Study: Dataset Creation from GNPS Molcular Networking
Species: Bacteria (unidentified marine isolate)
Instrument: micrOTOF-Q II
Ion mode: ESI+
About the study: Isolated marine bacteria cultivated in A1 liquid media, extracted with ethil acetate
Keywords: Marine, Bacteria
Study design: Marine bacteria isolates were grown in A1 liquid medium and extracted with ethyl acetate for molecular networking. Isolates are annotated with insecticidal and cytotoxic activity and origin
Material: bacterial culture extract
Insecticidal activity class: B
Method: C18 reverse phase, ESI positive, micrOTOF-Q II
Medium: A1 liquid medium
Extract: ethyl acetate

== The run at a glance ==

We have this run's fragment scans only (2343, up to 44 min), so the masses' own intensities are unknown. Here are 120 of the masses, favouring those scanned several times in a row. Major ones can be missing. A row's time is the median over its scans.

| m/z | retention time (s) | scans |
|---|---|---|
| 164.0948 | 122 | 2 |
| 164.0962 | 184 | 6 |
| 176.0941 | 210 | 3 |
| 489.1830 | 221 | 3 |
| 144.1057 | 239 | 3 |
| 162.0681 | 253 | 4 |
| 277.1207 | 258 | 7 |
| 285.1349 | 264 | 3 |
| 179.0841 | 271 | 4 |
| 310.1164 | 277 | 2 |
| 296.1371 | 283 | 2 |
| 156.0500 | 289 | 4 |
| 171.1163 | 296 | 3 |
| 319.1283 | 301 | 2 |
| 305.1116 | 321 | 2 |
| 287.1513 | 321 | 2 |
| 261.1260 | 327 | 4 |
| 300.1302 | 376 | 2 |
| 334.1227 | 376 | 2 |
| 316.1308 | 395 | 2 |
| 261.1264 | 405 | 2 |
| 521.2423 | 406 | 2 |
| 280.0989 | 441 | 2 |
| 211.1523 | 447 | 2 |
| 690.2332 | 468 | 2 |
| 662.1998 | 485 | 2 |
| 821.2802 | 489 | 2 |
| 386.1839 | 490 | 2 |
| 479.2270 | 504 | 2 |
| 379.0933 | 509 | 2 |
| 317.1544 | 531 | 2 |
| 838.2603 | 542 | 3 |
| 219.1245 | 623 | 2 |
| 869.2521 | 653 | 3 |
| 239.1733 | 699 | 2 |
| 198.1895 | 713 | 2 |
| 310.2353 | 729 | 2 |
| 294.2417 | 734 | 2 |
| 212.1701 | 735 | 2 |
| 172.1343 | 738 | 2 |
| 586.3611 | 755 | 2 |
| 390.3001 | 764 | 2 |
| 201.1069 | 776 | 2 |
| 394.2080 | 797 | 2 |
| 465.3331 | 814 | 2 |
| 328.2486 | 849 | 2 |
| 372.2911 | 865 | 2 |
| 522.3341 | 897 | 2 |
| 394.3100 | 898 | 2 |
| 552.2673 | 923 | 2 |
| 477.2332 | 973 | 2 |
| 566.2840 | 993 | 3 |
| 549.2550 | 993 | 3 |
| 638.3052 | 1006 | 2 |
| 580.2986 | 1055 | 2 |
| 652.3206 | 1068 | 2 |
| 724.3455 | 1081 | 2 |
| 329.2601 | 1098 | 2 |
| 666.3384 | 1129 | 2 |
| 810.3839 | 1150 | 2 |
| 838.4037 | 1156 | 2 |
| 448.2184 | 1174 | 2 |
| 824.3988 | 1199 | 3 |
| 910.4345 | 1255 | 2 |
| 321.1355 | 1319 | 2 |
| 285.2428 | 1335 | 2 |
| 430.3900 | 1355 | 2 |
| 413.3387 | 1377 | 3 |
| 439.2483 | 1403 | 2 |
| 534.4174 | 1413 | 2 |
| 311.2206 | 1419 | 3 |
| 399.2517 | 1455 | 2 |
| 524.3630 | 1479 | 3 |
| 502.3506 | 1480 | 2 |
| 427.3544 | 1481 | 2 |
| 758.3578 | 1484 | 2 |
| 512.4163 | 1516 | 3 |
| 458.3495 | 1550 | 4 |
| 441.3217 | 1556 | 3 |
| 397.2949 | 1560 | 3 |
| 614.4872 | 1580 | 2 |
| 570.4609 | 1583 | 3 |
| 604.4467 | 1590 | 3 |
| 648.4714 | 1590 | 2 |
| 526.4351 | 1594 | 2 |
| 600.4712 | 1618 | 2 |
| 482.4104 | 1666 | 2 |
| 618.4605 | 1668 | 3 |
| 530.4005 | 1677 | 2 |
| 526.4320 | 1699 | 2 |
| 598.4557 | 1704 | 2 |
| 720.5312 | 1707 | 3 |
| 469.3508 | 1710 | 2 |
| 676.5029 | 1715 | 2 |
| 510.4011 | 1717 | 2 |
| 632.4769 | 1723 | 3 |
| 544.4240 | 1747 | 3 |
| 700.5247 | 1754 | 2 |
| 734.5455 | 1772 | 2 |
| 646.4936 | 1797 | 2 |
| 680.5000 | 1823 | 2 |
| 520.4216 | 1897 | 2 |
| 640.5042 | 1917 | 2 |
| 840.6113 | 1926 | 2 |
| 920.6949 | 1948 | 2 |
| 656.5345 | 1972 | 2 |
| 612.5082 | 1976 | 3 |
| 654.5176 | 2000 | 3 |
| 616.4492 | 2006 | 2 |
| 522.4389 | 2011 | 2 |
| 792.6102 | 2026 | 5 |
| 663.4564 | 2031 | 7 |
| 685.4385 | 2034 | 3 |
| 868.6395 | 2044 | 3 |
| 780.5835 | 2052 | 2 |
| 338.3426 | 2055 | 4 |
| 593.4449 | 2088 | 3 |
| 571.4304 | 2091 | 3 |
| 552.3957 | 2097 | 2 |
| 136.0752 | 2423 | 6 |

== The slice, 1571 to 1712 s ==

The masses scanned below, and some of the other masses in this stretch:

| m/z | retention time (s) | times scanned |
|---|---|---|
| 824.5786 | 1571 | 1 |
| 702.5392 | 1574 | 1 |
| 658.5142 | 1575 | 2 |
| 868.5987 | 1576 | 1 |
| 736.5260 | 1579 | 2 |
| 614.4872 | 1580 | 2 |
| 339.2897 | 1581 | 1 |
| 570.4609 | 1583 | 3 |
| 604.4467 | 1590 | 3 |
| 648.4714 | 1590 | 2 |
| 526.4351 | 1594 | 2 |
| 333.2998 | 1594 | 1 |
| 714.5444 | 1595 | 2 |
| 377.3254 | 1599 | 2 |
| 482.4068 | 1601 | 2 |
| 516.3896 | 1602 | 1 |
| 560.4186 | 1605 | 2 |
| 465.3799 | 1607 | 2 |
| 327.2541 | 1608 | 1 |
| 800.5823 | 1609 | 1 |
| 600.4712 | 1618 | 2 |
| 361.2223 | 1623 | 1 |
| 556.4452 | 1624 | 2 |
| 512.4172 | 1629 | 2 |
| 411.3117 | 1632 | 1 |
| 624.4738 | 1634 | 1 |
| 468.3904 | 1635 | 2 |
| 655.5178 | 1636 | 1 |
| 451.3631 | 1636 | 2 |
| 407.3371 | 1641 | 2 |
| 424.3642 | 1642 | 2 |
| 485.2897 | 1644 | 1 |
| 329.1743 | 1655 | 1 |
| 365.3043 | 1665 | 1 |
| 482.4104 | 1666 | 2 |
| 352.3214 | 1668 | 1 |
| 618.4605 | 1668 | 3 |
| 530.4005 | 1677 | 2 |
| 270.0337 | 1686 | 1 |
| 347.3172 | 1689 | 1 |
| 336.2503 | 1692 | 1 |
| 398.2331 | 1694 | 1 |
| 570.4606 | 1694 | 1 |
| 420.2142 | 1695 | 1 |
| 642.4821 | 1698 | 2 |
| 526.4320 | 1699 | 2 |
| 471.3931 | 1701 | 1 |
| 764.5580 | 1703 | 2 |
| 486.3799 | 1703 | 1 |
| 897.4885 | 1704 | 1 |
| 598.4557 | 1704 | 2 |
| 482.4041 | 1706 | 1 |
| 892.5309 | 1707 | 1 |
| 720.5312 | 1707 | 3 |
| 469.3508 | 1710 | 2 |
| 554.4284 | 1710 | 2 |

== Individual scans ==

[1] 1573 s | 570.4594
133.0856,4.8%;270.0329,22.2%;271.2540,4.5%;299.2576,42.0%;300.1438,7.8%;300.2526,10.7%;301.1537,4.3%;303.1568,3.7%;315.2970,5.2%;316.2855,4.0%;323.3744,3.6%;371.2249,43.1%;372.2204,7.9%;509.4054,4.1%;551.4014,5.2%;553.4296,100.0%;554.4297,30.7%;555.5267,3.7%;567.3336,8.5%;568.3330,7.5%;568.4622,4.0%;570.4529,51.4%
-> Ion formula probably C29H64NO9+. A better scan would help confirm this. Confidence 0.79.
Peak assignments: 133.0856 = C6H13O3+; 299.2576 = C18H35O3+; 300.2526 = C17H34NO3+; 371.2249 = C16H35O9+ (C13H29N lost); 372.2204 = C15H34NO9+ (C14H30 lost); 509.4054 = C27H57O8+ (C2H7NO lost); 553.4296 = C29H61O9+ (NH3 lost); 554.4297 = C28H60NO9+ (CH4 lost); 570.4529 = C29H64NO9+ precursor

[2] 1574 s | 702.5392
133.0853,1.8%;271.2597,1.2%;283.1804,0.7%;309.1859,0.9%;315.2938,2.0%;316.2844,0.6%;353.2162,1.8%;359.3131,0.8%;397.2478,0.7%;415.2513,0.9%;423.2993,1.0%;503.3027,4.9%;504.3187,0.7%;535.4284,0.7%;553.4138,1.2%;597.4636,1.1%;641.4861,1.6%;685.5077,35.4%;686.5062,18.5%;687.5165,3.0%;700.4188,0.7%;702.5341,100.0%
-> Precursor loses NH3 to 685.5077. Tentative formulas, best first: C39H77NO7P+ 0.14.

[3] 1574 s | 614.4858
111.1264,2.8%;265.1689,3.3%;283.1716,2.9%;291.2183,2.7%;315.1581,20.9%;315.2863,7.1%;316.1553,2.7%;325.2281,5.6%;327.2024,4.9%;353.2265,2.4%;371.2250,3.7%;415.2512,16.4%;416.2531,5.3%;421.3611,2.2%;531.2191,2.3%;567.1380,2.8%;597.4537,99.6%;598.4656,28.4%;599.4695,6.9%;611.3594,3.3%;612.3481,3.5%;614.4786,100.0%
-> C31H68NO10+; most likely C31H64O10 as [M+NH4]+. No structure assigned. Confidence 0.87. Likely class: Organooxygen compounds. A better scan would help confirm this.
Candidates for C31H64O10 [M+NH4]+, with the chance of each: CCCCCCCCCCCCCOCCOCCOCCOCCOCCOCCOCCOCCOCCO 29%; CC(C)CCCCCCCCCCOCCOCCOCCOCCOCCOCCOCCOCCOCCO 6%; CCCCCCCCCCC(C)COCCOCCOCCOCCOCCOCCOCCOCCOCCO 5%; not listed 60%
Peak assignments: 315.2863 = C19H39O3+; 415.2512 = C18H39O10+ (C13H29N lost); 597.4537 = C31H65O10+ (NH3 lost); 614.4786 = C31H68NO10+ precursor

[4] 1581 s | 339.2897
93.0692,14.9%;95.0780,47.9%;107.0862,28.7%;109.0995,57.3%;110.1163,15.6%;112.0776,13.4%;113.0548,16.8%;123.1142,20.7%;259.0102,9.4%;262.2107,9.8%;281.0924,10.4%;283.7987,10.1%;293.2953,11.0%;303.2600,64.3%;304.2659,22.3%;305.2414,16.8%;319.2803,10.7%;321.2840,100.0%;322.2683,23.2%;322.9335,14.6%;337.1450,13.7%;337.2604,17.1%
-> Precursor loses HF to 319.2803. Small ions: 107.0862 C8H11+.

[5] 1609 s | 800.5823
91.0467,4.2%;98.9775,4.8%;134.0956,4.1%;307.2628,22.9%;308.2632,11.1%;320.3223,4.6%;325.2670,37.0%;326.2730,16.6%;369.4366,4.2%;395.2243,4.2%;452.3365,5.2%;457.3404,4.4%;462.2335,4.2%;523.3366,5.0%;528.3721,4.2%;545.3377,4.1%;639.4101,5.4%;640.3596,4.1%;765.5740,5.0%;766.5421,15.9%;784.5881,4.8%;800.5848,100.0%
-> Tentatively the lipid PS 38:1 (C44H84NO10P, [M+H-H2O]+). Confidence 0.58.
Peak assignments: 134.0956 = C9H12N+; 307.2628 = C20H35O2+; 452.3365 = C26H46NO5+; 457.3404 = C26H50O4P+; 523.3366 = C26H52O8P+; 766.5421 = C43H77NO8P+; 800.5848 = C44H83NO9P+ precursor

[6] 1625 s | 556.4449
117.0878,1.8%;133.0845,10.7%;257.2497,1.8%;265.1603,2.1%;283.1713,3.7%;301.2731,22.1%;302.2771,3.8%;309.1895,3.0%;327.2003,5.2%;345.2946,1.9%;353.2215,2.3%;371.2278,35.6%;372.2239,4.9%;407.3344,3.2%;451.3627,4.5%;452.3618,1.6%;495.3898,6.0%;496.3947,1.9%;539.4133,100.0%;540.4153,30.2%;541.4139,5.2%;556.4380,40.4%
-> C28H62NO9+; most likely C28H58O9 as [M+NH4]+. No structure assigned. Confidence 0.98. Likely class: Organooxygen compounds.
Candidates for C28H58O9 [M+NH4]+, with the chance of each: Octaethylene glycol monododecyl ether, CCCCCCCCCCCCOCCOCCOCCOCCOCCOCCOCCOCCO 53%; not listed 47%
Peak assignments: 133.0845 = C6H13O3+; 301.2731 = C18H37O3+; 327.2003 = C14H31O8+; 371.2278 = C16H35O9+ (C12H27N lost); 372.2239 = C15H34NO9+ (C13H28 lost); 451.3627 = C24H51O7+ (C4H11NO2 lost); 495.3898 = C26H55O8+ (C2H7NO lost); 539.4133 = C28H59O9+ (NH3 lost); 556.4380 = C28H62NO9+ precursor

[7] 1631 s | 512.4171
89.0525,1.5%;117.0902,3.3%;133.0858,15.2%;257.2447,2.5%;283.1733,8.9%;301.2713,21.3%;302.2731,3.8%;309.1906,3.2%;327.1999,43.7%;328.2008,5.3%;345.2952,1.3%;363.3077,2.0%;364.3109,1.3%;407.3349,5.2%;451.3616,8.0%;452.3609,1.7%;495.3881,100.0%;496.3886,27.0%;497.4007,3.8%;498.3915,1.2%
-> C26H58NO8+; most likely C26H54O8 as [M+NH4]+. No structure assigned. Confidence 0.99.
Candidates for C26H54O8 [M+NH4]+, with the chance of each: Dodecylheptaglycol, CCCCCCCCCCCCOCCOCCOCCOCCOCCOCCOCCO 57%; not listed 43%
Peak assignments: 133.0858 = C6H13O3+; 283.1733 = C12H27O7+; 327.1999 = C14H31O8+ (C12H27N lost); 407.3349 = C22H47O6+ (C4H11NO2 lost); 451.3616 = C24H51O7+ (C2H7NO lost); 495.3881 = C26H55O8+ (NH3 lost)

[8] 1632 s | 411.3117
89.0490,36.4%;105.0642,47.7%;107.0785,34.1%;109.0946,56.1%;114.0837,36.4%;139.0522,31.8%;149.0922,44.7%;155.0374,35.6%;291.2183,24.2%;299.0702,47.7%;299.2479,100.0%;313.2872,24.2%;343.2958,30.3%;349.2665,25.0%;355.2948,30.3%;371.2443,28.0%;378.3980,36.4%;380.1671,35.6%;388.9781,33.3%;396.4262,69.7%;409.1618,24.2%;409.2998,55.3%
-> Ion formula probably C24H43O5+. This ion alone may not settle the call. Some main peaks are unassigned, so the spectrum may be mixed.

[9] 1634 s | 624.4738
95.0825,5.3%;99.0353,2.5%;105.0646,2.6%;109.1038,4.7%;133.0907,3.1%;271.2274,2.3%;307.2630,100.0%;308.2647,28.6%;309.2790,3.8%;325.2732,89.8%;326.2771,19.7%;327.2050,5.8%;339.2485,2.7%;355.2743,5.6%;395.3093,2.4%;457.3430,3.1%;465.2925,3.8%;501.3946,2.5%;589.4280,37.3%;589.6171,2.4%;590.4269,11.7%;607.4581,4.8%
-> Tentative formulas, best first: C38H62N3O4+ 0.12.

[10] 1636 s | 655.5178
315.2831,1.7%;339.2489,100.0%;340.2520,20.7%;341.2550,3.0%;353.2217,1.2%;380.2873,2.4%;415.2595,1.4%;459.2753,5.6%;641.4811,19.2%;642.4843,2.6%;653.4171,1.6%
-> Ion formula probably C36H72NaO8+. Confidence 0.86.
Candidates for C18H36O4 [2M+Na]+, with the chance of each: 9,10-Dihydroxystearic acid, CCCCCCCCC(O)C(O)CCCCCCCC(=O)O 23%; not listed 77%

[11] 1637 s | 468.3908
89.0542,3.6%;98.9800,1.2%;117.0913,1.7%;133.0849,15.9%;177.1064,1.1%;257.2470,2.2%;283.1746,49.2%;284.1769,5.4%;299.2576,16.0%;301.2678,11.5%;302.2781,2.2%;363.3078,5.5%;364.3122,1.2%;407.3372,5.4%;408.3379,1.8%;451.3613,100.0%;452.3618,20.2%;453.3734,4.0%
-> [M+NH4]+ of C24H50O7; a weak lead is Hexaethylene glycol monododecyl ether, CCCCCCCCCCCCOCCOCCOCCOCCOCCOCCO or something close to it. Confidence 0.67.
Peak assignments: 283.1746 = C12H27O7+ (C12H27N lost); 363.3078 = C20H43O5+ (C4H11NO2 lost); 407.3372 = C22H47O6+ (C2H7NO lost); 451.3613 = C24H51O7+ (NH3 lost)

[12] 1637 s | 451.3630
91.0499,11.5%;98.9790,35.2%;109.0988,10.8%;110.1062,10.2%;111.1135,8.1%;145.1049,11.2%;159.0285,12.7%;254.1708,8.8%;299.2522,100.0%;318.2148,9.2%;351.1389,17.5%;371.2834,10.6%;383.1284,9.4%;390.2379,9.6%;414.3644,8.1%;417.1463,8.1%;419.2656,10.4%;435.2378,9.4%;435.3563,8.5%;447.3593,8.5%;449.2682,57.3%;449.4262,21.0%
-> Elutes with scan 11, and the two masses fit one molecule, C24H50O7, as [M+NH4]+ there and [M+H]+ here. That would make the ion C24H51O7+.

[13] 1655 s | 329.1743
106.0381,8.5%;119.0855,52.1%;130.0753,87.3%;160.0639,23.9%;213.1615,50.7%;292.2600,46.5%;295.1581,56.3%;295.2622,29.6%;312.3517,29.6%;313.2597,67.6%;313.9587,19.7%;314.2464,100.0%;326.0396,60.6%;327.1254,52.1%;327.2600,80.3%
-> Ion formula C18H26NaO4+; adduct and structure open. This ion alone may not settle the call.

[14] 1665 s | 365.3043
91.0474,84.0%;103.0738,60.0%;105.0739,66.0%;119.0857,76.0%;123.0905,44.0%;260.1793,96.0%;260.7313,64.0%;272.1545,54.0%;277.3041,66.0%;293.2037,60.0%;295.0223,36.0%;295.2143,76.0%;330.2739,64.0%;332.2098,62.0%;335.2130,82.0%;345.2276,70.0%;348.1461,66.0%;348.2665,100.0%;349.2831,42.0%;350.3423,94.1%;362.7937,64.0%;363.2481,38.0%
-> Ion formula probably C23H41O3+. A better scan would help confirm this.

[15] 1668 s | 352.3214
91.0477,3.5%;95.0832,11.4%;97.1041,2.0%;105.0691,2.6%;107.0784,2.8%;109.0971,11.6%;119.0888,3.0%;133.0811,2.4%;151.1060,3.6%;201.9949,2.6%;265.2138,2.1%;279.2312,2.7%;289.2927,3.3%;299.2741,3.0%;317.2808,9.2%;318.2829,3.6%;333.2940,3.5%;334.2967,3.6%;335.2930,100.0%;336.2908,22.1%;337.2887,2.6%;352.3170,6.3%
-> Ion formula C22H42NO2+; adduct and structure open. Confidence 1.00.
Peak assignments: 95.0832 = C7H11+; 317.2808 = C22H37O+ (H2O + NH3 lost); 335.2930 = C22H39O2+ (NH3 lost); 336.2908 = C21H38NO2+ (CH4 lost); 352.3170 = C22H42NO2+ precursor

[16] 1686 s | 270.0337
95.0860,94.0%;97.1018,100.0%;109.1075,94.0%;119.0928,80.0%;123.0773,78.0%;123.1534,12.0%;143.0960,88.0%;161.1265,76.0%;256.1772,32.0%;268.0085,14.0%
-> No confident match or formula.

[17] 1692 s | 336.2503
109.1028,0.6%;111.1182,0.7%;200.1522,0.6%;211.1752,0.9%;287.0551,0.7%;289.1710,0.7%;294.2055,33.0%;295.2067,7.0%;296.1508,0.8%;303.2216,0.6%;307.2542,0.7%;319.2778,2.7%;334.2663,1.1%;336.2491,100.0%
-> Likely propan-2-yl 2-[dodecanoyl(methyl)amino]acetate, CCCCCCCCCCCC(=O)N(C)CC(=O)OC(C)C or a close isomer (C18H35NO3, [M+Na]+). Confidence 0.70.
Peak assignments: 294.2055 = C15H29NNaO3+ (C3H6 lost); 336.2491 = C18H35NNaO3+ precursor

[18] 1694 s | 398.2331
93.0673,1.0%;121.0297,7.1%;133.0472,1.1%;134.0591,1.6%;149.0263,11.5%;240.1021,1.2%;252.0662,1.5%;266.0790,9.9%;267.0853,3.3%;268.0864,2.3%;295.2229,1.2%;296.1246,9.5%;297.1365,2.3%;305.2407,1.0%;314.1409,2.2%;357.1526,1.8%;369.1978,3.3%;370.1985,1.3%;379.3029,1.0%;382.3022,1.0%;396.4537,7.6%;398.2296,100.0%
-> Likely Diethylamino hydroxybenzoyl hexyl benzoate, CCCCCCOC(=O)c1ccccc1C(=O)c1ccc(N(CC)CC)cc1O or a close isomer (C24H31NO4, [M+H]+). Confidence 0.81.
Candidates for C24H31NO4 [M+H]+, with the chance of each: Diethylamino hydroxybenzoyl hexyl benzoate, CCCCCCOC(=O)c1ccccc1C(=O)c1ccc(N(CC)CC)cc1O 50%; not listed 50%
Peak assignments: 121.0297 = C7H5O2+; 133.0472 = C5H9O4+; 134.0591 = C8H8NO+; 240.1021 = C15H14NO2+ (C9H18O2 lost); 296.1246 = C18H18NO3+ (C6H14O lost); 314.1409 = C18H20NO4+ (C6H12 lost); 398.2296 = C24H32NO4+ precursor

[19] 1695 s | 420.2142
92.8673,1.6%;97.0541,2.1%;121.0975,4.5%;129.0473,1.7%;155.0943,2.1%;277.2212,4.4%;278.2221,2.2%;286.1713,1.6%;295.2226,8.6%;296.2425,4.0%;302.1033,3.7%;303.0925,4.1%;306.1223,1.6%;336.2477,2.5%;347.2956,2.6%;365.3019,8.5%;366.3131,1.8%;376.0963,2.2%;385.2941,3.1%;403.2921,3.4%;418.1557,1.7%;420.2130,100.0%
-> Elutes with scan 18, and the two masses fit one molecule, C24H31NO4, as [M+H]+ there and [M+Na]+ here. That would make the ion C24H31NNaO4+.

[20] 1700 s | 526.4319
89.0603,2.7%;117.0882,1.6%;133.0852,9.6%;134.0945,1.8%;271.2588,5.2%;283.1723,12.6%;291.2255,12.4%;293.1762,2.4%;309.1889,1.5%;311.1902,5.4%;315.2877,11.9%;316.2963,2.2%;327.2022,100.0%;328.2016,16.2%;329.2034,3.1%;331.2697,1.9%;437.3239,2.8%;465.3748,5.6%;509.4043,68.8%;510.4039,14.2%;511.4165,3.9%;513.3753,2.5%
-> C27H60NO8+; most likely C27H56O8 as [M+NH4]+. No structure assigned. Confidence 0.94.
Candidates for C27H56O8 [M+NH4]+, with the chance of each: CCCCCCCCCCCCCOCCOCCOCCOCCOCCOCCOCCO 10%; CCCCCCCCCCCC(C)OCCOCCOCCOCCOCCOCCOCCO (in silico) 7%; CC(C)CCCCCCCCCCOCCOCCOCCOCCOCCOCCOCCO 6%; CCCCCCCC(CCCCC)OCCOCCOCCOCCOCCOCCOCCO 4%; not listed 73%
Peak assignments: 271.2588 = C17H35O2+; 283.1723 = C12H27O7+; 327.2022 = C14H31O8+ (C13H29N lost); 465.3748 = C25H53O7+ (C2H7NO lost); 509.4043 = C27H57O8+ (NH3 lost)

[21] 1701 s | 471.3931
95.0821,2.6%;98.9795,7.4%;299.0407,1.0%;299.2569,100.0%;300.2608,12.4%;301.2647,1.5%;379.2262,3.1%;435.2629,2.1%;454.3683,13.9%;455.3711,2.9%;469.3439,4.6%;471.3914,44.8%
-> Tentative formulas, best first: C30H51N2O2+ 0.78; C25H51N4O4+ 0.22. The first would be C30H50N2O2 as [M+H]+.

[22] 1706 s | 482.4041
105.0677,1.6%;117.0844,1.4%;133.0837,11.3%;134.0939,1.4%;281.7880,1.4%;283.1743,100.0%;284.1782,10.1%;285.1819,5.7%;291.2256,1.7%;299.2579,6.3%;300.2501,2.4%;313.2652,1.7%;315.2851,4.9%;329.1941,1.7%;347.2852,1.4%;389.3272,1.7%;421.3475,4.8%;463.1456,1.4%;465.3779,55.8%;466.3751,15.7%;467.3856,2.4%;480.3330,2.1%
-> C25H56NO7+; most likely C25H52O7 as [M+NH4]+. No structure assigned. Confidence 0.94.
Peak assignments: 283.1743 = C12H27O7+ (C13H29N lost); 421.3475 = C23H49O6+ (C2H7NO lost); 465.3779 = C25H53O7+ (NH3 lost); 466.3751 = C24H52NO7+ (CH4 lost)

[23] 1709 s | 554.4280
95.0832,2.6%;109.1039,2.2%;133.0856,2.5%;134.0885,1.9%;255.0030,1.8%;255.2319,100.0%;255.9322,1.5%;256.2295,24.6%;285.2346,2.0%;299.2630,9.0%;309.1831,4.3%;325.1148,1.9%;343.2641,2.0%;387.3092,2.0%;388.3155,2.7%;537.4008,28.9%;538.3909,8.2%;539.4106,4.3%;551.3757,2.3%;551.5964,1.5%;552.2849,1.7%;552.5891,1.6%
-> C28H60NO9+; most likely C28H56O9 as [M+NH4]+. No structure assigned. Confidence 0.95.
Candidates for C28H56O9 [M+NH4]+, with the chance of each: CCCCCCCCCCCCCC(=O)OCCOCCOCCOCCOCCOCCOCCO 50%; not listed 50%
Peak assignments: 255.2319 = C16H31O2+; 537.4008 = C28H57O9+ (NH3 lost); 538.3909 = C27H56NO9+ (CH4 lost)

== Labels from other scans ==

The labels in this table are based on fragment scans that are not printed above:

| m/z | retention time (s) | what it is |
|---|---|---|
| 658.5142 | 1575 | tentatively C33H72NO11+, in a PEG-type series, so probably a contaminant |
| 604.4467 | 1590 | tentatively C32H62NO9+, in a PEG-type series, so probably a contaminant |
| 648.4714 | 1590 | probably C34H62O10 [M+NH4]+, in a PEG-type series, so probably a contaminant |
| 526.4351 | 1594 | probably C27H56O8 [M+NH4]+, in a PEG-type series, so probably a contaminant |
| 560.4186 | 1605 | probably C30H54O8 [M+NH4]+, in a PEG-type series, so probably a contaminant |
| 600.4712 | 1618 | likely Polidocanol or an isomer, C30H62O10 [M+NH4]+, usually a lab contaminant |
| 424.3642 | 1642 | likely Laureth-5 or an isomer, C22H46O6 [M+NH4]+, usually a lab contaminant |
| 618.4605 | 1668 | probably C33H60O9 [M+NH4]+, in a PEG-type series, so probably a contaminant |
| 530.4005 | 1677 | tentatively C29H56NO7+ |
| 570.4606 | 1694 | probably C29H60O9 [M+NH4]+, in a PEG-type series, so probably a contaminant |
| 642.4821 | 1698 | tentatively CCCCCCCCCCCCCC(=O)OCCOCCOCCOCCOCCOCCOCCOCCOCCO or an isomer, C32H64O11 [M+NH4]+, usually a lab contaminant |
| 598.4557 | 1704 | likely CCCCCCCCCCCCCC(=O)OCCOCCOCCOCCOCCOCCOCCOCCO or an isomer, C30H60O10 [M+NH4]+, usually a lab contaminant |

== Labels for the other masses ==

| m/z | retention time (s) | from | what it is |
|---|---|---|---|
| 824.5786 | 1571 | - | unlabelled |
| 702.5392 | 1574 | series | likely an ethoxylated polymer, in a series 44.026 Da apart in neutral mass |
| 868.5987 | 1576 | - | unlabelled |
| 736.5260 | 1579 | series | likely an ethoxylated polymer, in a series 44.026 Da apart in neutral mass |
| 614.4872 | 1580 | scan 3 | probably C31H64O10 [M+NH4]+, in a PEG-type series, so probably a contaminant |
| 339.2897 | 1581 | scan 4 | unlabelled |
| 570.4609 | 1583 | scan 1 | tentatively C29H64NO9+, in a PEG-type series, so probably a contaminant |
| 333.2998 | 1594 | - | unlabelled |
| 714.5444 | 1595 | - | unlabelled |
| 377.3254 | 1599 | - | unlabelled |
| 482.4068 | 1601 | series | likely an ethoxylated polymer, in a series 44.026 Da apart in neutral mass |
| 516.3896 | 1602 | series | likely an ethoxylated polymer, in a series 44.026 Da apart in neutral mass |
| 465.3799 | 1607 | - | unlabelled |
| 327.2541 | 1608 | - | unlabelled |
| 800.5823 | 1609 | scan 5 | tentatively PS 38:1, C44H84NO10P [M+H-H2O]+ |
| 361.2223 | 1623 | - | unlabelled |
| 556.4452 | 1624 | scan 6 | probably C28H58O9 [M+NH4]+, in a PEG-type series, so probably a contaminant |
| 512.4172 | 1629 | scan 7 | probably C26H54O8 [M+NH4]+, in a PEG-type series, so probably a contaminant |
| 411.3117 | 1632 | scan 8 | tentatively C24H43O5+ (the spectrum may be mixed) |
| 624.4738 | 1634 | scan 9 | unlabelled |
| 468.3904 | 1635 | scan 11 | tentatively Hexaethylene glycol monododecyl ether or an isomer, C24H50O7 [M+NH4]+, usually a lab contaminant |
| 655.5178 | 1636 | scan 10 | tentatively C36H72NaO8+ |
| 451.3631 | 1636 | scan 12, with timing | probably [M+H]+ of the molecule that gives 468.3904 (tentatively Hexaethylene glycol monododecyl ether or an isomer), usually a lab contaminant |
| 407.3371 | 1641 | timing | probably [M+H]+ of the molecule that gives 424.3642 (likely Laureth-5 or an isomer), usually a lab contaminant |
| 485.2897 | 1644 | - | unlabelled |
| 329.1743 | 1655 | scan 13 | probably C18H26NaO4+ |
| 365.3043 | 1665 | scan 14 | tentatively C23H41O3+ |
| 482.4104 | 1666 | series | likely an ethoxylated polymer, in a series 44.026 Da apart in neutral mass |
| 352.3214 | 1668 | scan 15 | C22H42NO2+ |
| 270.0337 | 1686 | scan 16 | unlabelled |
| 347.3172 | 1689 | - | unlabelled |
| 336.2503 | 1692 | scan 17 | likely propan-2-yl 2-[dodecanoyl(methyl)amino]acetate or an isomer, C18H35NO3 [M+Na]+, usually a lab contaminant |
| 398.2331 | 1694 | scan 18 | likely Diethylamino hydroxybenzoyl hexyl benzoate or an isomer, C24H31NO4 [M+H]+ |
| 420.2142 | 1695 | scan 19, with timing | probably [M+Na]+ of the molecule that gives 398.2331 (likely Diethylamino hydroxybenzoyl hexyl benzoate or an isomer) |
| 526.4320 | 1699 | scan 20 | probably C27H56O8 [M+NH4]+, in a PEG-type series, so probably a contaminant |
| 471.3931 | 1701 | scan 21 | unlabelled |
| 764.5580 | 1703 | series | likely an ethoxylated polymer, in a series 44.026 Da apart in neutral mass |
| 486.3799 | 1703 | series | likely an ethoxylated polymer, in a series 44.026 Da apart in neutral mass |
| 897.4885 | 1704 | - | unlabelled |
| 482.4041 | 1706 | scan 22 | probably C25H52O7 [M+NH4]+ |
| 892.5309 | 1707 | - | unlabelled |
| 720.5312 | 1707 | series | likely an ethoxylated polymer, in a series 44.026 Da apart in neutral mass |
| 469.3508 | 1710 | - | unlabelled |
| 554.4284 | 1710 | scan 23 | probably C28H56O9 [M+NH4]+ |

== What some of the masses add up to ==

- At 1635 s, 2 masses probably come from one molecule, tentatively Hexaethylene glycol monododecyl ether or an isomer (C24H50O7), usually a lab contaminant: 468.3904 [M+NH4]+ and 451.3631 [M+H]+.
- At 1642 s, 2 masses probably come from one molecule, likely Laureth-5 or an isomer (C22H46O6), usually a lab contaminant: 424.3642 [M+NH4]+ and 407.3371 [M+H]+.
- At 1694 s, 2 masses probably come from one molecule, likely Diethylamino hydroxybenzoyl hexyl benzoate or an isomer (C24H31NO4): 398.2331 [M+H]+ and 420.2142 [M+Na]+.